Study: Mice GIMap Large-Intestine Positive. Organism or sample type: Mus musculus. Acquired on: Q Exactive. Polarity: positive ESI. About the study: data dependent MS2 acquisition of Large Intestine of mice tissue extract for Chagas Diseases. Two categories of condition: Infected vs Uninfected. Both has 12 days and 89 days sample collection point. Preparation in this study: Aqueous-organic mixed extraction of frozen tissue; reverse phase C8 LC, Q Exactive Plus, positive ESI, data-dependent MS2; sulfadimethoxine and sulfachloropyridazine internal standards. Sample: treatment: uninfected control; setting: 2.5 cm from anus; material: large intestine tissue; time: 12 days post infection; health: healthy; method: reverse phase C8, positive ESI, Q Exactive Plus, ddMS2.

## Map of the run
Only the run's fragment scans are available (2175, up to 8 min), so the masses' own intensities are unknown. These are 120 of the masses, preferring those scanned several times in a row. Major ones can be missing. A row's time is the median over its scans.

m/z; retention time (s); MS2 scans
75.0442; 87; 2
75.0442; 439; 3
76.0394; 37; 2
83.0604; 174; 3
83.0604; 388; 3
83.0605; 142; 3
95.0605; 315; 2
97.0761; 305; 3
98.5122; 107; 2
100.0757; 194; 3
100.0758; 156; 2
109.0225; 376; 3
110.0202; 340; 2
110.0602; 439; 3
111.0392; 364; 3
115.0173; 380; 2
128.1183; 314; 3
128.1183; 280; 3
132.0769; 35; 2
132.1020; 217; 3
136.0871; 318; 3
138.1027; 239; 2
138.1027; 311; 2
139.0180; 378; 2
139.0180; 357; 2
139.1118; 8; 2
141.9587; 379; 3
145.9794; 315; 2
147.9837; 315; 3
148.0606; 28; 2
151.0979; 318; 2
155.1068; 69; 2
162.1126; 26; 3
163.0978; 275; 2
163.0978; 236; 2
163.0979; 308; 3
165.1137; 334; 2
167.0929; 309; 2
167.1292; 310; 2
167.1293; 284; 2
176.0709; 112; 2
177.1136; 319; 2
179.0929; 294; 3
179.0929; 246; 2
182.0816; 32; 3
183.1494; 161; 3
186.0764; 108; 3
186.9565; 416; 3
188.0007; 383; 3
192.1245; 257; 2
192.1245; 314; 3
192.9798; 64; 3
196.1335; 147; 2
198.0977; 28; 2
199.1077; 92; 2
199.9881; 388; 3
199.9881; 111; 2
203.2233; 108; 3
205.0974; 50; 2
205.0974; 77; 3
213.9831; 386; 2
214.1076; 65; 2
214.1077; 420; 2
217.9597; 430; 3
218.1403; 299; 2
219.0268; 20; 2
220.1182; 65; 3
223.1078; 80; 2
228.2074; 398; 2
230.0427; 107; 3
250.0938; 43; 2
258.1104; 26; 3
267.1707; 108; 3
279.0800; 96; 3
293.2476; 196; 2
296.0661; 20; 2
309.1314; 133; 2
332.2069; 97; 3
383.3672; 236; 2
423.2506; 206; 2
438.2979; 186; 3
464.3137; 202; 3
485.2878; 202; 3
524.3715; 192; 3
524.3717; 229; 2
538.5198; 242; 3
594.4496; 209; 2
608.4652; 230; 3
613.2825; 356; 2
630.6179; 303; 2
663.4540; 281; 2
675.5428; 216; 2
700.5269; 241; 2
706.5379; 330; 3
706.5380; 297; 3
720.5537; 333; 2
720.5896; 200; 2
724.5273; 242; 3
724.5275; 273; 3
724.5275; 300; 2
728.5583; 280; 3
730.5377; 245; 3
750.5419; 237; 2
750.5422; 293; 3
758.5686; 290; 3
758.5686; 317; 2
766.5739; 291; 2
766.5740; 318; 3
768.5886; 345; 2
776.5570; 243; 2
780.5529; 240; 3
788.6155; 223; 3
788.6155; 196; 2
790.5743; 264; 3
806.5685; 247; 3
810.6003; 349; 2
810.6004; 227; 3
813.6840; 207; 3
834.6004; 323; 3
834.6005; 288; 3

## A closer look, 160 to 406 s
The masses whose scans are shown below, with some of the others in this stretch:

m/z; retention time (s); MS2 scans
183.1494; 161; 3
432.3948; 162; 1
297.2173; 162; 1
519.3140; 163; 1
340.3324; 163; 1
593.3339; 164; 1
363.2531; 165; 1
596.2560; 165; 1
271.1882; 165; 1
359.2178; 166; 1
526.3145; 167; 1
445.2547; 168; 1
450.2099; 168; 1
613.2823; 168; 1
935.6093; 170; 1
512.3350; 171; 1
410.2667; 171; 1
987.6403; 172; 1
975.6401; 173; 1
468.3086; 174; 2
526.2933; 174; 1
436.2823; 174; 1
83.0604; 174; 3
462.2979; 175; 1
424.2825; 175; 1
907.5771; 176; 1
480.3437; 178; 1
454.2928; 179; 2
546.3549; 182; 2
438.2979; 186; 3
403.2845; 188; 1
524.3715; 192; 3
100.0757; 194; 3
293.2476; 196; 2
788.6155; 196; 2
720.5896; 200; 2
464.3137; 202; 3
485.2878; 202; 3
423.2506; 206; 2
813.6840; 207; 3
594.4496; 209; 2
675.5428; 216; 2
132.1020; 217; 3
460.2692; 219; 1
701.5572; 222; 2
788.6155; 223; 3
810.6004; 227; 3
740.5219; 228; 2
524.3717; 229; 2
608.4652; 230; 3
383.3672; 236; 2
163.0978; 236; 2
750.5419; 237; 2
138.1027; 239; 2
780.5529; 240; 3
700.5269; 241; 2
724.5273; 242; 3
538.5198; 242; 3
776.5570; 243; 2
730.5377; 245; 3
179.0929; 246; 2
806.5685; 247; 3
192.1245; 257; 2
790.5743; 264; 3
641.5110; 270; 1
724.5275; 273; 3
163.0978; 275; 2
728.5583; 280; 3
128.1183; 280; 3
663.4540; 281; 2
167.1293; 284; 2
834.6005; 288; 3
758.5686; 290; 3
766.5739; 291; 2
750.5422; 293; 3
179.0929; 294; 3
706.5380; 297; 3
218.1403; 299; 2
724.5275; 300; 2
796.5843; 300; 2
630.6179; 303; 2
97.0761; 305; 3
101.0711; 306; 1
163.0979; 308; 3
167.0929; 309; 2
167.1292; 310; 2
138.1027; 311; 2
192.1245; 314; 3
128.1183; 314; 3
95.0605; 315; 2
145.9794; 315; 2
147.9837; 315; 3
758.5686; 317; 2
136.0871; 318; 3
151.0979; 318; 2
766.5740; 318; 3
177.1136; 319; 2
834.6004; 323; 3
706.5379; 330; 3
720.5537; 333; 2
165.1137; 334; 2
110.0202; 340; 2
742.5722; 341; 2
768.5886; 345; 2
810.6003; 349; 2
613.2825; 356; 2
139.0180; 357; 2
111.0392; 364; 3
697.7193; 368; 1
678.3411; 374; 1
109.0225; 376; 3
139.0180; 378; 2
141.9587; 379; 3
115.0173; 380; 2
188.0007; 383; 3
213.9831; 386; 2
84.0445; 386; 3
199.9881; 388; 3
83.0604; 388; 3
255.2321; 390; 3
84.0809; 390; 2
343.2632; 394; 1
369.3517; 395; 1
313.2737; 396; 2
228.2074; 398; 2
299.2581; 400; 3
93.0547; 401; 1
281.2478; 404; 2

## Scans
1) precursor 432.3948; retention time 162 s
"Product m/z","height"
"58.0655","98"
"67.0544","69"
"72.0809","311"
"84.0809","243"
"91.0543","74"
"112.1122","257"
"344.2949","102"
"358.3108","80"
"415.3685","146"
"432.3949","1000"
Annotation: Likely formula C27H49N3O ([M+H]+, ion C27H50N3O+). Estimated probability 1.00.
Annotated peaks:
58.0655: C3H8N+
67.0544: C5H7+
72.0809: C4H10N+
84.0809: C5H10N+
91.0543: C7H7+
112.1122: C7H14N+
344.2949: C23H38NO+ (C4H12N2 lost)
358.3108: C24H40NO+ (C3H10N2 lost)
415.3685: C27H47N2O+ (NH3 lost)
432.3949: precursor

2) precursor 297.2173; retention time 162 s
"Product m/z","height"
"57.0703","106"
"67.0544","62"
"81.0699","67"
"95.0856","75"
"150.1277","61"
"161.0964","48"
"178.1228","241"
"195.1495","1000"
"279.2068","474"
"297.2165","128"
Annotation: Ion formula C16H29N2O3+; adduct and structure open. Estimated probability 0.97.
Annotated peaks:
57.0703: C4H9+
67.0544: C5H7+
81.0699: C6H9+
95.0856: C7H11+
150.1277: C10H16N+
161.0964: C11H13O+
178.1228: C11H16NO+
195.1495: C11H19N2O+
279.2068: C16H27N2O2+ (H2O lost)
297.2165: precursor

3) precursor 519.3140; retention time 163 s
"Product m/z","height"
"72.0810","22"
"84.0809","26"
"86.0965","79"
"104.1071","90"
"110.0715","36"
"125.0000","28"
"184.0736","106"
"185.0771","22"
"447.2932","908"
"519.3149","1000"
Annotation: Tentative composition C24H48NaO10+. Estimated probability 0.59.
Annotated peaks:
447.2932: C21H44NaO8+ (C3H4O2 lost)
519.3149: precursor
Candidates for C24H48O10 [M+Na]+, with the chance of each:
CC(O)COC(C)COC(C)COC(C)COC(C)COC(C)COC(C)COCCC(=O)O, p=0.13
CC(O)COC(C)COC(C)COC(C)COC(C)COC(C)COC(C)COC(C)C(=O)O (in silico), p=0.06
O=C(O)CCOCCCOCCCOCCCOCCCOCCCOCCCOCCCO (in silico), p=0.03
none of these, p=0.78

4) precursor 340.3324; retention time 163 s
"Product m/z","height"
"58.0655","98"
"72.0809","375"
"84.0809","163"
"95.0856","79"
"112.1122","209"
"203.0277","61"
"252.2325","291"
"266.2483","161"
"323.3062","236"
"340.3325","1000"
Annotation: Likely formula C20H41N3O ([M+H]+, ion C20H42N3O+). Estimated probability 0.96.
Annotated peaks:
58.0655: C3H8N+
72.0809: C4H10N+
84.0809: C5H10N+
95.0856: C7H11+
112.1122: C7H14N+
252.2325: C16H30NO+ (C4H12N2 lost)
266.2483: C17H32NO+ (C3H10N2 lost)
323.3062: C20H39N2O+ (NH3 lost)
340.3325: precursor

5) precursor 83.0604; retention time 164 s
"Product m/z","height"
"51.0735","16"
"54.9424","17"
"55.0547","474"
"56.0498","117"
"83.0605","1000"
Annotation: Likely formula C4H6N2 ([M+H]+, ion C4H7N2+).

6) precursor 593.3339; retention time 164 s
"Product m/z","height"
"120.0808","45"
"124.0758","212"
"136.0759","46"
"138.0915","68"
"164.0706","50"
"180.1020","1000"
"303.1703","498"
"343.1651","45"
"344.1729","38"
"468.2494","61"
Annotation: Likely Urobilinogen, CCC1=C(C)C(Cc2[nH]c(Cc3[nH]c(CC4NC(=O)C(C)=C4CC)c(C)c3CCC(=O)O)c(CCC(=O)O)c2C)NC1=O (C33H44N4O6, [M+H]+). Estimated probability 0.71.
Annotated peaks:
120.0808: C8H10N+
124.0758: C7H10NO+
136.0759: C8H10NO+
138.0915: C8H12NO+
164.0706: C9H10NO2+
180.1020: C10H14NO2+
303.1703: C17H23N2O3+
343.1651: C19H23N2O4+
468.2494: C26H34N3O5+
Candidates for C33H44N4O6 [M+H]+, with the chance of each:
Urobilinogen, CCC1=C(C)C(Cc2[nH]c(Cc3[nH]c(CC4NC(=O)C(C)=C4CC)c(C)c3CCC(=O)O)c(CCC(=O)O)c2C)NC1=O, p=0.71
CCC1=C(C)C(Cc2[nH]c(Cc3[nH]c(CC4NC(=O)C(CC)=C4C)c(C)c3CCC(=O)O)c(CCC(=O)O)c2C)NC1=O, p=0.06
none of these, p=0.23

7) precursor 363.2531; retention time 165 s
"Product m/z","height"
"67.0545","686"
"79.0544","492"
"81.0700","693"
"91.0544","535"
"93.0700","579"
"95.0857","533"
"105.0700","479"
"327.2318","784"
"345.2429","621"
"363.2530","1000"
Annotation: Ion formula C22H35O4+; adduct and structure open. Estimated probability 1.00.
Annotated peaks:
67.0545: C5H7+
79.0544: C6H7+
81.0700: C6H9+
91.0544: C7H7+
93.0700: C7H9+
95.0857: C7H11+
105.0700: C8H9+
327.2318: C22H31O2+ (2 H2O lost)
345.2429: C22H33O3+ (H2O lost)
363.2530: precursor

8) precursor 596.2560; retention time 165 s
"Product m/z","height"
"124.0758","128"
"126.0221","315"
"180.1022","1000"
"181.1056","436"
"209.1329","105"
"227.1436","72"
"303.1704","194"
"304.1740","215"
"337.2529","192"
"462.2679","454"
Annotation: [M+H]+ of C26H45NO10S2; a weak lead is 3-Sulfocholyltaurine, CC(CCC(=O)NCCS(=O)(=O)O)C1CCC2C3C(O)CC4CC(OS(=O)(=O)O)CCC4(C)C3CC(O)C12C or something close to it. Estimated probability 0.52.
Annotated peaks:
124.0758: C7H10NO+
126.0221: C2H8NO3S+
180.1022: C10H14NO2+
209.1329: C16H17+
227.1436: C16H19O+
304.1740: C18H26NOS+
337.2529: C24H33O+
Candidates for C26H45NO10S2 [M+H]+, with the chance of each:
3-Sulfocholyltaurine, CC(CCC(=O)NCCS(=O)(=O)O)C1CCC2C3C(O)CC4CC(OS(=O)(=O)O)CCC4(C)C3CC(O)C12C, p=0.16
CC(CCC(=O)NCCS(=O)(=O)O)C1CCC2C3C(OS(=O)(=O)O)CC4CC(O)CCC4(C)C3CC(O)C12C, p=0.10
CC(CCC(=O)NCCS(=O)(=O)O)C1CCC2C3C(OS(=O)(=O)O)C(O)C4CC(O)CCC4(C)C3CCC12C, p=0.04
none of these, p=0.70

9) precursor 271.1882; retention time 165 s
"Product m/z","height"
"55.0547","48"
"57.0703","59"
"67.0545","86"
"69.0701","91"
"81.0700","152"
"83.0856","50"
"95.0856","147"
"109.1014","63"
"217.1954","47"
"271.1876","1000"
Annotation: Likely formula C13H28O4 ([M+Na]+, ion C13H28NaO4+). Another ion of the same compound would help confirm this. Estimated probability 0.87.
Annotated peaks:
55.0547: C4H7+
57.0703: C4H9+
67.0545: C5H7+
69.0701: C5H9+
81.0700: C6H9+
83.0856: C6H11+
95.0856: C7H11+
109.1014: C8H13+
271.1876: precursor

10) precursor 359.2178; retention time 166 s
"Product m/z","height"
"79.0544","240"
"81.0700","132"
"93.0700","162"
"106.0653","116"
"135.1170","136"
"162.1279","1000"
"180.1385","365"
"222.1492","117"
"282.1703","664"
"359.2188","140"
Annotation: Likely formula C17H27NO6 ([M+NH4]+, ion C17H31N2O6+). Estimated probability 0.74.
Annotated peaks:
79.0544: C6H7+
81.0700: C6H9+
93.0700: C7H9+
106.0653: C7H8N+
135.1170: C10H15+
162.1279: C11H16N+
180.1385: C11H18NO+
222.1492: C13H20NO2+
282.1703: C15H24NO4+ (C2H7NO2 lost)
359.2188: precursor

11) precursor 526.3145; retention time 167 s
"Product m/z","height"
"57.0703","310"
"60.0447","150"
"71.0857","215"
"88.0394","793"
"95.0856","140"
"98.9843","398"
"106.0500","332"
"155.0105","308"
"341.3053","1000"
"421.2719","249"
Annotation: A weak lead: LPS 18:0, C24H48NO9P, [M+H]+. Estimated probability 0.70.
Annotated peaks:
57.0703: C4H9+
60.0447: C2H6NO+
71.0857: C5H11+
88.0394: C3H6NO2+
95.0856: C7H11+
98.9843: H4O4P+
106.0500: C3H8NO3+
155.0105: C3H8O5P+
341.3053: C21H41O3+
421.2719: C21H42O6P+

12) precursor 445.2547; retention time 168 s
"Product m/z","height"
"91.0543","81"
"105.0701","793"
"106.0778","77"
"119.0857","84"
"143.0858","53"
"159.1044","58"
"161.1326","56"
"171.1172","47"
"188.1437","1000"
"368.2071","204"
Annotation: Tentative composition C24H38NaO6+. Another ion of the same compound would help confirm this. Some main peaks are unassigned, so the spectrum may be mixed.

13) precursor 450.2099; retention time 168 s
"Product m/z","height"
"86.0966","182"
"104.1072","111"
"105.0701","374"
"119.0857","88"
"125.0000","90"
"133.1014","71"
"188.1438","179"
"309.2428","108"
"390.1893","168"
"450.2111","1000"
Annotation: Formula candidates: C21H33NNaO8+ 0.26. Mass differences fit C2H4O2 to 390.1893. By mass alone: 133.1014 C10H13+, 119.0857 C9H11+, 105.0701 C8H9+, 104.1072 C5H14NO+, 86.0966 C5H12N+. Possible markers: 104.1072 (choline).

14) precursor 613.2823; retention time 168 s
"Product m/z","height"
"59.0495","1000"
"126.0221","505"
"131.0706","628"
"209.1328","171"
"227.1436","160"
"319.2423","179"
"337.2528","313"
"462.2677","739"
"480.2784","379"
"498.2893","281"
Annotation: [M+NH4]+ of C26H45NO10S2; a weak lead is 3-Sulfocholyltaurine, CC(CCC(=O)NCCS(=O)(=O)O)C1CCC2C3C(O)CC4CC(OS(=O)(=O)O)CCC4(C)C3CC(O)C12C or something close to it. Estimated probability 0.52. Class: Steroids and steroid derivatives.
Annotated peaks:
59.0495: C3H7O+
126.0221: C2H8NO3S+
131.0706: C6H11O3+
227.1436: C16H19O+
Candidates for C26H45NO10S2 [M+NH4]+, with the chance of each:
3-Sulfocholyltaurine, CC(CCC(=O)NCCS(=O)(=O)O)C1CCC2C3C(O)CC4CC(OS(=O)(=O)O)CCC4(C)C3CC(O)C12C, p=0.13
CC(CCC(=O)NCCS(=O)(=O)O)C1CCC2C3C(OS(=O)(=O)O)CC4CC(O)CCC4(C)C3CC(O)C12C, p=0.13
none of these, p=0.74

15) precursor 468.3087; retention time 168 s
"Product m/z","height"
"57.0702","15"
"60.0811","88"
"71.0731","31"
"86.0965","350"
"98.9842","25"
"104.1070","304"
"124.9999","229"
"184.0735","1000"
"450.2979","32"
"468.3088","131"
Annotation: Lipid: LPC 14:0 (C22H46NO7P, [M+H]+).
Annotated peaks:
60.0811: C3H10N+
86.0965: C5H12N+
104.1070: C5H14NO+
124.9999: C2H6O4P+
184.0735: C5H15NO4P+
468.3088: precursor

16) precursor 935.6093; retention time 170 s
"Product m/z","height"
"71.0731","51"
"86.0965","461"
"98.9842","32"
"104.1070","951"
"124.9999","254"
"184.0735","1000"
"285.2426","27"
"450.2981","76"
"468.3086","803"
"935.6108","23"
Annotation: Comes out with scan 15, and the two masses fit one molecule, C22H46NO7P, as [M+H]+ there and [2M+H]+ here. So this ion is probably C44H93N2O14P2+.
Annotated peaks:
86.0965: C5H12N+
104.1070: C5H14NO+
124.9999: C2H6O4P+
184.0735: C5H15NO4P+
450.2981: C22H45NO6P+
468.3086: C22H47NO7P+
935.6108: precursor

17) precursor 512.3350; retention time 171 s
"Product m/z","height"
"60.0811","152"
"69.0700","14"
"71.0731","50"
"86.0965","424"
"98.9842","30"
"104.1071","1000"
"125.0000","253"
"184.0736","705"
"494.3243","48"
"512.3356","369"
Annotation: A weak lead: LPC 16:0;O, C24H50NO8P, [M+H]+. Estimated probability 0.98.
Annotated peaks:
60.0811: C3H10N+
86.0965: C5H12N+
104.1071: C5H14NO+
125.0000: C2H6O4P+
184.0736: C5H15NO4P+
494.3243: C24H49NO7P+ (H2O lost)
512.3356: precursor

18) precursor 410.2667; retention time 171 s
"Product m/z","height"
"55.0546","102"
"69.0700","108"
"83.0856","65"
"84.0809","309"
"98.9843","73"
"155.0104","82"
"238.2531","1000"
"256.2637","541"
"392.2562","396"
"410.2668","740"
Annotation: Probably LPE O-14:1, C19H40NO6P, as [M+H]+. Estimated probability 0.89.
Annotated peaks:
55.0546: C4H7+
69.0700: C5H9+
83.0856: C6H11+
84.0809: C5H10N+
98.9843: H4O4P+
155.0104: C3H8O5P+
238.2531: C16H32N+
256.2637: C16H34NO+
392.2562: C19H39NO5P+ (H2O lost)
410.2668: precursor

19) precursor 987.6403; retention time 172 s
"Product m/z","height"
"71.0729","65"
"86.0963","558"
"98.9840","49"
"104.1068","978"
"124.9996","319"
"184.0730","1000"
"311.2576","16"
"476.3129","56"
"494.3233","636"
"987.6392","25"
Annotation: Tentative composition C48H97N2O14P2+. Estimated probability 0.88. Class: Glycerophospholipids.
Annotated peaks:
86.0963: C5H12N+
98.9840: H4O4P+
104.1068: C5H14NO+
124.9996: C2H6O4P+
184.0730: C5H15NO4P+
476.3129: C24H47NO6P+
987.6392: precursor

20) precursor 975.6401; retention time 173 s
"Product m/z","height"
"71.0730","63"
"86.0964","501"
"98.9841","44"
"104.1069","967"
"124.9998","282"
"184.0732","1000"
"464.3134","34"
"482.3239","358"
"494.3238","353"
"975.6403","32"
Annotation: By mass alone: 104.1069 C5H14NO+, 86.0964 C5H12N+. Possible markers: 104.1069 (choline).

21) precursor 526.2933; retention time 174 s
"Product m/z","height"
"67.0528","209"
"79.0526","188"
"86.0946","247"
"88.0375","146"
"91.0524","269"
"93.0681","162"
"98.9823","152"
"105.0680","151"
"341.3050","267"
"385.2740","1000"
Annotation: Ion formula C27H45NO7P+; adduct and structure open. This scan alone may not settle the call.

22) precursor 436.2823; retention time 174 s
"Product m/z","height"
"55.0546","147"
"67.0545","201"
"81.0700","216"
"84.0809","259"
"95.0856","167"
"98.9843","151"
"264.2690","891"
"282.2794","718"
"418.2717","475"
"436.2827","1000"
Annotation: Tentative composition C21H43NO6P+. Estimated probability 0.85. Class: Glycerophospholipids.
Annotated peaks:
55.0546: C4H7+
67.0545: C5H7+
81.0700: C6H9+
84.0809: C5H10N+
95.0856: C7H11+
98.9843: H4O4P+
264.2690: C18H34N+
282.2794: C18H36NO+
418.2717: C21H41NO5P+ (H2O lost)
436.2827: precursor

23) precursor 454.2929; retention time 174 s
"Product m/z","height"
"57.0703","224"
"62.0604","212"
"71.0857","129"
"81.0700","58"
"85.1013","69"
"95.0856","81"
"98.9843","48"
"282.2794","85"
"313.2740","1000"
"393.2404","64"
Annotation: [M+H]+ of LPE 16:0, C21H44NO7P (rule-based lipid annotation).
Annotated peaks:
57.0703: C4H9+
62.0604: C2H8NO+
71.0857: C5H11+
81.0700: C6H9+
85.1013: C6H13+
95.0856: C7H11+
98.9843: H4O4P+
282.2794: C18H36NO+
313.2740: C19H37O3+
393.2404: C19H38O6P+ (C2H7NO lost)

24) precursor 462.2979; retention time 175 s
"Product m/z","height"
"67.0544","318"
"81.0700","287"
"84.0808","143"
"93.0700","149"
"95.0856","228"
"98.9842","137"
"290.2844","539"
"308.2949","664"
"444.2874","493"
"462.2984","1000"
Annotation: Probably LPE O-18:3, C23H44NO6P, as [M+H]+. Estimated probability 0.85.
Annotated peaks:
67.0544: C5H7+
81.0700: C6H9+
84.0808: C5H10N+
93.0700: C7H9+
95.0856: C7H11+
98.9842: H4O4P+
290.2844: C20H36N+
308.2949: C20H38NO+
444.2874: C23H43NO5P+ (H2O lost)
462.2984: precursor

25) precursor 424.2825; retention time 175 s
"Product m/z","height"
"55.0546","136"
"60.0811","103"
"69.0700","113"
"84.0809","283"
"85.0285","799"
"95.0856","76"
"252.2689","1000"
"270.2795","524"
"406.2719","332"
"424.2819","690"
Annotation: A weak lead: LPE O-15:1, C20H42NO6P, [M+H]+. Estimated probability 0.68.
Annotated peaks:
55.0546: C4H7+
60.0811: C3H10N+
69.0700: C5H9+
84.0809: C5H10N+
85.0285: C4H5O2+
95.0856: C7H11+
252.2689: C17H34N+
270.2795: C17H36NO+
406.2719: C20H41NO5P+ (H2O lost)
424.2819: precursor

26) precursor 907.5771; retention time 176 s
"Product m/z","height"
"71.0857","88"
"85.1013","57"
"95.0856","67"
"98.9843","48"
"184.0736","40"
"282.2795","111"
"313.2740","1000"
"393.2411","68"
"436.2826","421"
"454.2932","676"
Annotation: Appears at about the same time as scan 23, and the two masses fit one molecule, C21H44NO7P, as [M+H]+ there and [2M+H]+ here. The ion is then C42H89N2O14P2+.
Annotated peaks:
71.0857: C5H11+
85.1013: C6H13+
95.0856: C7H11+
98.9843: H4O4P+
184.0736: C5H15NO4P+
282.2795: C18H36NO+
313.2740: C19H37O3+
393.2411: C19H38O6P+
436.2826: C21H43NO6P+
454.2932: C21H45NO7P+

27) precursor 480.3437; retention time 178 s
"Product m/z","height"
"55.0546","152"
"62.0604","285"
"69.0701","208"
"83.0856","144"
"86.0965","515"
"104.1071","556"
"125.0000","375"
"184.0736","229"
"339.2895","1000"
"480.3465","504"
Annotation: Probably LPC O-16:1, C24H50NO6P, as [M+H]+. Estimated probability 0.85.
Annotated peaks:
55.0546: C4H7+
62.0604: C2H8NO+
69.0701: C5H9+
83.0856: C6H11+
86.0965: C5H12N+
104.1071: C5H14NO+
125.0000: C2H6O4P+
184.0736: C5H15NO4P+
339.2895: C21H39O3+
480.3465: precursor

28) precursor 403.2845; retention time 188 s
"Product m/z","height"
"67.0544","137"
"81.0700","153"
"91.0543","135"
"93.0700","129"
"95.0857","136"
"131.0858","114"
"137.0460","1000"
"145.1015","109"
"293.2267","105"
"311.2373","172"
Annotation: By mass alone: 145.1015 C11H13+, 137.0460 C5H5N4O+, 131.0858 C10H11+, 95.0857 C7H11+, 93.0700 C7H9+, 91.0543 C7H7+, 81.0700 C6H9+, 67.0544 C5H7+.

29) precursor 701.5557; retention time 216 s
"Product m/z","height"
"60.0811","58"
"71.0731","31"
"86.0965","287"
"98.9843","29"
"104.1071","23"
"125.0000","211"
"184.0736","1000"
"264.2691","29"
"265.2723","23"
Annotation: By mass alone: 86.0965 C5H12N+, 60.0811 C3H10N+.

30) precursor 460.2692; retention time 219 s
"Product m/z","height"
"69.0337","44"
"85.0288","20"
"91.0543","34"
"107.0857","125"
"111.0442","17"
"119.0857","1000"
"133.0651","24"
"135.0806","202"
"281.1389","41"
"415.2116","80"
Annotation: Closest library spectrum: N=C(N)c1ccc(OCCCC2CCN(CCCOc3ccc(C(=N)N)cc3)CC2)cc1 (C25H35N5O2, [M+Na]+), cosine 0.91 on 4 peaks; too weak to name it. Formula candidates: C26H38NO6+ 0.88. Assuming C26H38NO6+: assigned ions: 415.2116 C24H31O6+, 281.1389 C15H21O5+, 135.0806 C9H11O+, 119.0857 C9H11+, 107.0857 C8H11+, 69.0337 C4H5O+.

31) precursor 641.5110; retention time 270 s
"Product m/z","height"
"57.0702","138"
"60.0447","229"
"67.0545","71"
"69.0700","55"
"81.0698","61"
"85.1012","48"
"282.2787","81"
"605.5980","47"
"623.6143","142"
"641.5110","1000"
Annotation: Tentative composition C39H70NaO5+. This scan alone may not settle the call.

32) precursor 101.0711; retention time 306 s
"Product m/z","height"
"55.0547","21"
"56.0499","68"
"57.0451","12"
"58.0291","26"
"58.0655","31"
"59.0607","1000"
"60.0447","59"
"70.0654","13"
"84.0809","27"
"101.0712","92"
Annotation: Likely formula C4H8N2O ([M+H]+, ion C4H9N2O+). Estimated probability 0.80.
Annotated peaks:
56.0499: C3H6N+ (CH3NO lost)
59.0607: C2H7N2+ (C2H2O lost)
60.0447: C2H6NO+ (C2H3N lost)
101.0712: precursor

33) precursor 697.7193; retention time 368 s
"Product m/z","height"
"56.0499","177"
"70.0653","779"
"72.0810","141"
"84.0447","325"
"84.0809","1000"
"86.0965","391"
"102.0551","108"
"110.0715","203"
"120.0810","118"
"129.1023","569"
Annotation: Formula candidates: C44H93N2O3+ 0.49. By mass alone: 129.1023 C6H13N2O+, 120.0810 C8H10N+, 110.0715 C5H8N3+, 102.0551 C4H8NO2+, 86.0965 C5H12N+, 84.0809 C5H10N+, 84.0447 C4H6NO+, 72.0810 C4H10N+, 70.0653 C4H8N+, 56.0499 C3H6N+. Possible markers: 110.0715 (histidine immonium), 86.0965 (leucine or isoleucine immonium), 84.0809 (lysine or pipecolate immonium).

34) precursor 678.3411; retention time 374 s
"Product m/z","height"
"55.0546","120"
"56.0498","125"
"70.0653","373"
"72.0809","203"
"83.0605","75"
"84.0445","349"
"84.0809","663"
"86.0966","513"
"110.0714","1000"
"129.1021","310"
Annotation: By mass alone: 129.1021 C6H13N2O+, 110.0714 C5H8N3+, 86.0966 C5H12N+, 84.0809 C5H10N+, 84.0445 C4H6NO+, 83.0605 C4H7N2+, 72.0809 C4H10N+, 70.0653 C4H8N+, 56.0498 C3H6N+, 55.0546 C4H7+. Possible markers: 110.0714 (histidine immonium), 86.0966 (leucine or isoleucine immonium), 84.0809 (lysine or pipecolate immonium).

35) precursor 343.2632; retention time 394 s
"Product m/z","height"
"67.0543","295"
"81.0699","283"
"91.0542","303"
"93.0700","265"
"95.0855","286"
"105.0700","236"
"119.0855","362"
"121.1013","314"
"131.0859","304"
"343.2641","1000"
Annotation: Ion formula C23H35O2+; adduct and structure open. Estimated probability 0.99.
Annotated peaks:
67.0543: C5H7+
81.0699: C6H9+
91.0542: C7H7+
93.0700: C7H9+
95.0855: C7H11+
105.0700: C8H9+
119.0855: C9H11+
121.1013: C9H13+
131.0859: C10H11+
343.2641: precursor

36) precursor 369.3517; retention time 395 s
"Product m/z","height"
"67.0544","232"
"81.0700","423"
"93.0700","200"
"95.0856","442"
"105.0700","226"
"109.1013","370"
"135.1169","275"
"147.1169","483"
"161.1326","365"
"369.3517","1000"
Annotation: Ion formula C27H45+; adduct and structure open. Estimated probability 1.00. Class: Steroids and steroid derivatives.
Annotated peaks:
67.0544: C5H7+
81.0700: C6H9+
93.0700: C7H9+
95.0856: C7H11+
105.0700: C8H9+
109.1013: C8H13+
135.1169: C10H15+
147.1169: C11H15+
161.1326: C12H17+
369.3517: precursor

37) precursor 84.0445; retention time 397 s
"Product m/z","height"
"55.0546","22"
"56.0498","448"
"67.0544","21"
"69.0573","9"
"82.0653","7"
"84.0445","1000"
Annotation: Ion formula C4H6NO+; adduct and structure open. May be an in-source fragment. Estimated probability 0.99.
Annotated peaks:
56.0498: C3H6N+ (CO lost)
84.0445: precursor

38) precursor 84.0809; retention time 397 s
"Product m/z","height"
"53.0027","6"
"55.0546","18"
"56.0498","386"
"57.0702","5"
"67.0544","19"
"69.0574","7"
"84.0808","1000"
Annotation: Ion formula C5H10N+; adduct and structure open. Estimated probability 1.00.
Annotated peaks:
55.0546: C4H7+ (CH3N lost)
56.0498: C3H6N+ (C2H4 lost)
67.0544: C5H7+ (NH3 lost)
84.0808: precursor

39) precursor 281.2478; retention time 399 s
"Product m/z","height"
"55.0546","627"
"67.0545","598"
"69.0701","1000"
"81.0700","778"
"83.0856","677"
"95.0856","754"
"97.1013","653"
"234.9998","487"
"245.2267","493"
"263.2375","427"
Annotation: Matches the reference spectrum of FA 18:2: C18H32O2, ion [M+H]+. Double-bond position and branching are not determined.
Annotated peaks:
55.0546: C4H7+
67.0545: C5H7+
69.0701: C5H9+
81.0700: C6H9+
83.0856: C6H11+
95.0856: C7H11+
97.1013: C7H13+
245.2267: C18H29+ (2 H2O lost)
263.2375: C18H31O+ (H2O lost)

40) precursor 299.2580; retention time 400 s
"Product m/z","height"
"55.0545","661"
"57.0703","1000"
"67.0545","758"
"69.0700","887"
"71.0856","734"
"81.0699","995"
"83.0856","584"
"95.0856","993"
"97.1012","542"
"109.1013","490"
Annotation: Ion formula C18H35O3+; adduct and structure open. Estimated probability 1.00.
Annotated peaks:
55.0545: C4H7+
57.0703: C4H9+
67.0545: C5H7+
69.0700: C5H9+
71.0856: C5H11+
81.0699: C6H9+
83.0856: C6H11+
95.0856: C7H11+
97.1012: C7H13+
109.1013: C8H13+

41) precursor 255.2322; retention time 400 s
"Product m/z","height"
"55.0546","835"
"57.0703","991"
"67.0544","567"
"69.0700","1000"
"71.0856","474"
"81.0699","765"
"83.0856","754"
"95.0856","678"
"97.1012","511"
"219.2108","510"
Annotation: Ion formula C16H31O2+; adduct and structure open. Estimated probability 1.00.
Annotated peaks:
55.0546: C4H7+
57.0703: C4H9+
67.0544: C5H7+
69.0700: C5H9+
71.0856: C5H11+
81.0699: C6H9+
83.0856: C6H11+
95.0856: C7H11+
97.1012: C7H13+
219.2108: C16H27+ (2 H2O lost)

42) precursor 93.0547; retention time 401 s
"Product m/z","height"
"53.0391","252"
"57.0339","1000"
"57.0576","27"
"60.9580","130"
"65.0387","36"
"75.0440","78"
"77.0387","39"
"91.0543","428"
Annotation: [M+H]+ of C3H8O3; a weak lead is Glycerol, OCC(O)CO or something close to it. Estimated probability 0.51. Class: Organooxygen compounds.
Annotated peaks:
57.0339: C3H5O+ (2 H2O lost)
75.0440: C3H7O2+ (H2O lost)
Candidates for C3H8O3 [M+H]+, with the chance of each:
Glycerol, OCC(O)CO, p=0.49
none of these, p=0.51

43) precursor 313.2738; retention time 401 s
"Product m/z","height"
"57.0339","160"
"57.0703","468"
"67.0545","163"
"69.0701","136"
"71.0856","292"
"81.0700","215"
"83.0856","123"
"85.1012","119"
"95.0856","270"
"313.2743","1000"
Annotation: Ion formula C19H37O3+; adduct and structure open. Estimated probability 1.00.
Annotated peaks:
57.0339: C3H5O+
57.0703: C4H9+
67.0545: C5H7+
69.0701: C5H9+
71.0856: C5H11+
81.0700: C6H9+
83.0856: C6H11+
85.1012: C6H13+
95.0856: C7H11+
313.2743: precursor

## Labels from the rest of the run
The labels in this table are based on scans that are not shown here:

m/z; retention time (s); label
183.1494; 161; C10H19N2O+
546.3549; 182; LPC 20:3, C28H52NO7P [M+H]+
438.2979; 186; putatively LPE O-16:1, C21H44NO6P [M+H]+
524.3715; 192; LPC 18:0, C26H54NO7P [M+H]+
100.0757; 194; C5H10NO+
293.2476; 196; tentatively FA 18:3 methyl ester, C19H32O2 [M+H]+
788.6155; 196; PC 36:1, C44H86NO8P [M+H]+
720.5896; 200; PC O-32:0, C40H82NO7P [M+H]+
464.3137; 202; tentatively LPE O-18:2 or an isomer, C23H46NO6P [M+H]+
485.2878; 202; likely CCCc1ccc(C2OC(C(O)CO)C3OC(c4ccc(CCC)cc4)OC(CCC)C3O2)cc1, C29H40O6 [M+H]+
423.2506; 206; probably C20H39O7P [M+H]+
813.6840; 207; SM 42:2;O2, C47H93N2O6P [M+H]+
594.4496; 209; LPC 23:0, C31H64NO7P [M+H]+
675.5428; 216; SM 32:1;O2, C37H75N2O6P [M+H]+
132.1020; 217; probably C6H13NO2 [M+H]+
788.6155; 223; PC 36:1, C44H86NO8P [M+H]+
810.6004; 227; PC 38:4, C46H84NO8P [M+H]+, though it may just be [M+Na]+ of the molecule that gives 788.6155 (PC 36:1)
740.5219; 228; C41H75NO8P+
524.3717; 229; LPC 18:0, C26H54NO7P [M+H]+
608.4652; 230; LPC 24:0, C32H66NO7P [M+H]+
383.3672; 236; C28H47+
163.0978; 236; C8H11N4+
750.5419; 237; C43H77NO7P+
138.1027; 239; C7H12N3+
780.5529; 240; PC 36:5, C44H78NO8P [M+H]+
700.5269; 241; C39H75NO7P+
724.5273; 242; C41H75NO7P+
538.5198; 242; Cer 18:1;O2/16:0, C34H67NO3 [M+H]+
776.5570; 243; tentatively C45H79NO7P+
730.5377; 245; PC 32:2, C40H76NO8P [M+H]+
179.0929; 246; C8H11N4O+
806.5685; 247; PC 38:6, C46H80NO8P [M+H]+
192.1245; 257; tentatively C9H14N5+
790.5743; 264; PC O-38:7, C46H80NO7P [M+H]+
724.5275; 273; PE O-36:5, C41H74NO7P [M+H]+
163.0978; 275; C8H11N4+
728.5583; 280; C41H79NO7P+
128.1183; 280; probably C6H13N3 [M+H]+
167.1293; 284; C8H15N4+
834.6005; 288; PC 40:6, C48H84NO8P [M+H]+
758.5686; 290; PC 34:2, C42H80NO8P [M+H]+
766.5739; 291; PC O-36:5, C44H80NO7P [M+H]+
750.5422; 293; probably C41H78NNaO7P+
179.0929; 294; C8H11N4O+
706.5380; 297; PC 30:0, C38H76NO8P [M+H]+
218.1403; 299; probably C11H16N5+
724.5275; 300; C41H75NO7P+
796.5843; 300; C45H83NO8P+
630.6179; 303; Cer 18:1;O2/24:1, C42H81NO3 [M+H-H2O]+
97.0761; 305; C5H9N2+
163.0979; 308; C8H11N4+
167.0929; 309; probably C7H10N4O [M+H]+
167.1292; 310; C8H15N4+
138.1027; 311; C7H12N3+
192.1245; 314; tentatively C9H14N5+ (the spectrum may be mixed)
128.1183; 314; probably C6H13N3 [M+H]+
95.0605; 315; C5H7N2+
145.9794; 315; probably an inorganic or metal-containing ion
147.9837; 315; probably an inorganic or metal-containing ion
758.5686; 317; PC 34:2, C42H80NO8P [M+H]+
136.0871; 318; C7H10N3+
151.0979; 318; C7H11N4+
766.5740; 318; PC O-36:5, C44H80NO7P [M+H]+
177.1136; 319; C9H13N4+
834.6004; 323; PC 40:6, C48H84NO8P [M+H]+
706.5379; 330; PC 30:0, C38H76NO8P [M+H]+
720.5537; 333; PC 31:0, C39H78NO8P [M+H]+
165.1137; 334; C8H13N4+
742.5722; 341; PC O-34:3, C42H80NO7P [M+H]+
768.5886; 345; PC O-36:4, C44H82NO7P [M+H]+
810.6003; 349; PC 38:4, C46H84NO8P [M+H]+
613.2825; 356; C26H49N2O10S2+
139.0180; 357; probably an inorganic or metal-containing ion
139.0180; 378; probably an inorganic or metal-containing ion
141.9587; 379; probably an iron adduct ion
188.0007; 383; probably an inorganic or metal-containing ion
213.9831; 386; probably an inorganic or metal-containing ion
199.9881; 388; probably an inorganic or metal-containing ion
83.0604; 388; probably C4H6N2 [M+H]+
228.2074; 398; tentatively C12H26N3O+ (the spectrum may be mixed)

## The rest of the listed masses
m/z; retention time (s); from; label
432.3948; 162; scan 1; probably C27H49N3O [M+H]+
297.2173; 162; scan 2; C16H29N2O3+
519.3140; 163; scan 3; tentatively C24H48NaO10+
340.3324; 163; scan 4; probably C20H41N3O [M+H]+
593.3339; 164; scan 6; likely Urobilinogen, C33H44N4O6 [M+H]+
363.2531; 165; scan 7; C22H35O4+
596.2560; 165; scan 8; tentatively 3-Sulfocholyltaurine or an isomer, C26H45NO10S2 [M+H]+
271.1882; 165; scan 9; probably C13H28O4 [M+Na]+
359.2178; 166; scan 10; probably C17H27NO6 [M+NH4]+
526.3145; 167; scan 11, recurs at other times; tentatively LPS 18:0, C24H48NO9P [M+H]+ (perhaps background, or a peak's tail)
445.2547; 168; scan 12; tentatively C24H38NaO6+ (the spectrum may be mixed)
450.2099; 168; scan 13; unlabelled
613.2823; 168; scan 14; tentatively 3-Sulfocholyltaurine or an isomer, C26H45NO10S2 [M+NH4]+
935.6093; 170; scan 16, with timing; probably [2M+H]+ of the molecule that gives 468.3086 (LPC 14:0)
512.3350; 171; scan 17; tentatively LPC 16:0;O, C24H50NO8P [M+H]+
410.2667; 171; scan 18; likely LPE O-14:1, C19H40NO6P [M+H]+
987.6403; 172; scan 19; tentatively C48H97N2O14P2+
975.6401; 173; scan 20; unlabelled
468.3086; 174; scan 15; LPC 14:0, C22H46NO7P [M+H]+
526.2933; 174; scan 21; probably C27H45NO7P+
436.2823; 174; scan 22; tentatively C21H43NO6P+
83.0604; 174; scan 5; probably C4H6N2 [M+H]+
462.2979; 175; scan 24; likely LPE O-18:3, C23H44NO6P [M+H]+
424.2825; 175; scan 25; tentatively LPE O-15:1, C20H42NO6P [M+H]+
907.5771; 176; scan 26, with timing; probably [2M+H]+ of the molecule that gives 454.2928 (LPE 16:0)
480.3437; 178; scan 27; likely LPC O-16:1, C24H50NO6P [M+H]+
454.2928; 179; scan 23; LPE 16:0, C21H44NO7P [M+H]+
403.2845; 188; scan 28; unlabelled
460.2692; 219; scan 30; unlabelled
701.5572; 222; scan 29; unlabelled
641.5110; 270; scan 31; tentatively C39H70NaO5+
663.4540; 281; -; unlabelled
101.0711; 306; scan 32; probably C4H8N2O [M+H]+
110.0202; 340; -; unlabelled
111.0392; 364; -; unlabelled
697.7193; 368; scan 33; unlabelled
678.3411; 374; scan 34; unlabelled
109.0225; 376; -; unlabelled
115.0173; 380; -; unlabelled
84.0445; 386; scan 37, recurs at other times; C4H6NO+ (perhaps background, or a peak's tail)
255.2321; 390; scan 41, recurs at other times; C16H31O2+ (perhaps background, or a peak's tail)
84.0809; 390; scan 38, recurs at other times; C5H10N+ (perhaps background, or a peak's tail)
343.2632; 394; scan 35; C23H35O2+
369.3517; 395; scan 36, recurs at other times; C27H45+ (perhaps background, or a peak's tail)
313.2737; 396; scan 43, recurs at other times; C19H37O3+ (perhaps background, or a peak's tail)
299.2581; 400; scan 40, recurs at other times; C18H35O3+ (perhaps background, or a peak's tail)
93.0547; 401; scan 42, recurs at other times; tentatively Glycerol or an isomer, C3H8O3 [M+H]+ (perhaps background, or a peak's tail)
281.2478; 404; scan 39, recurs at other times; putatively FA 18:2, C18H32O2 [M+H]+ (perhaps background, or a peak's tail)

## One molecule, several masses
- At 174 s, 2 masses probably come from one molecule, LPC 14:0 (C22H46NO7P): 468.3086 [M+H]+ and 935.6093 [2M+H]+.
- At 179 s, 2 masses probably come from one molecule, LPE 16:0 (C21H44NO7P): 454.2928 [M+H]+ and 907.5771 [2M+H]+.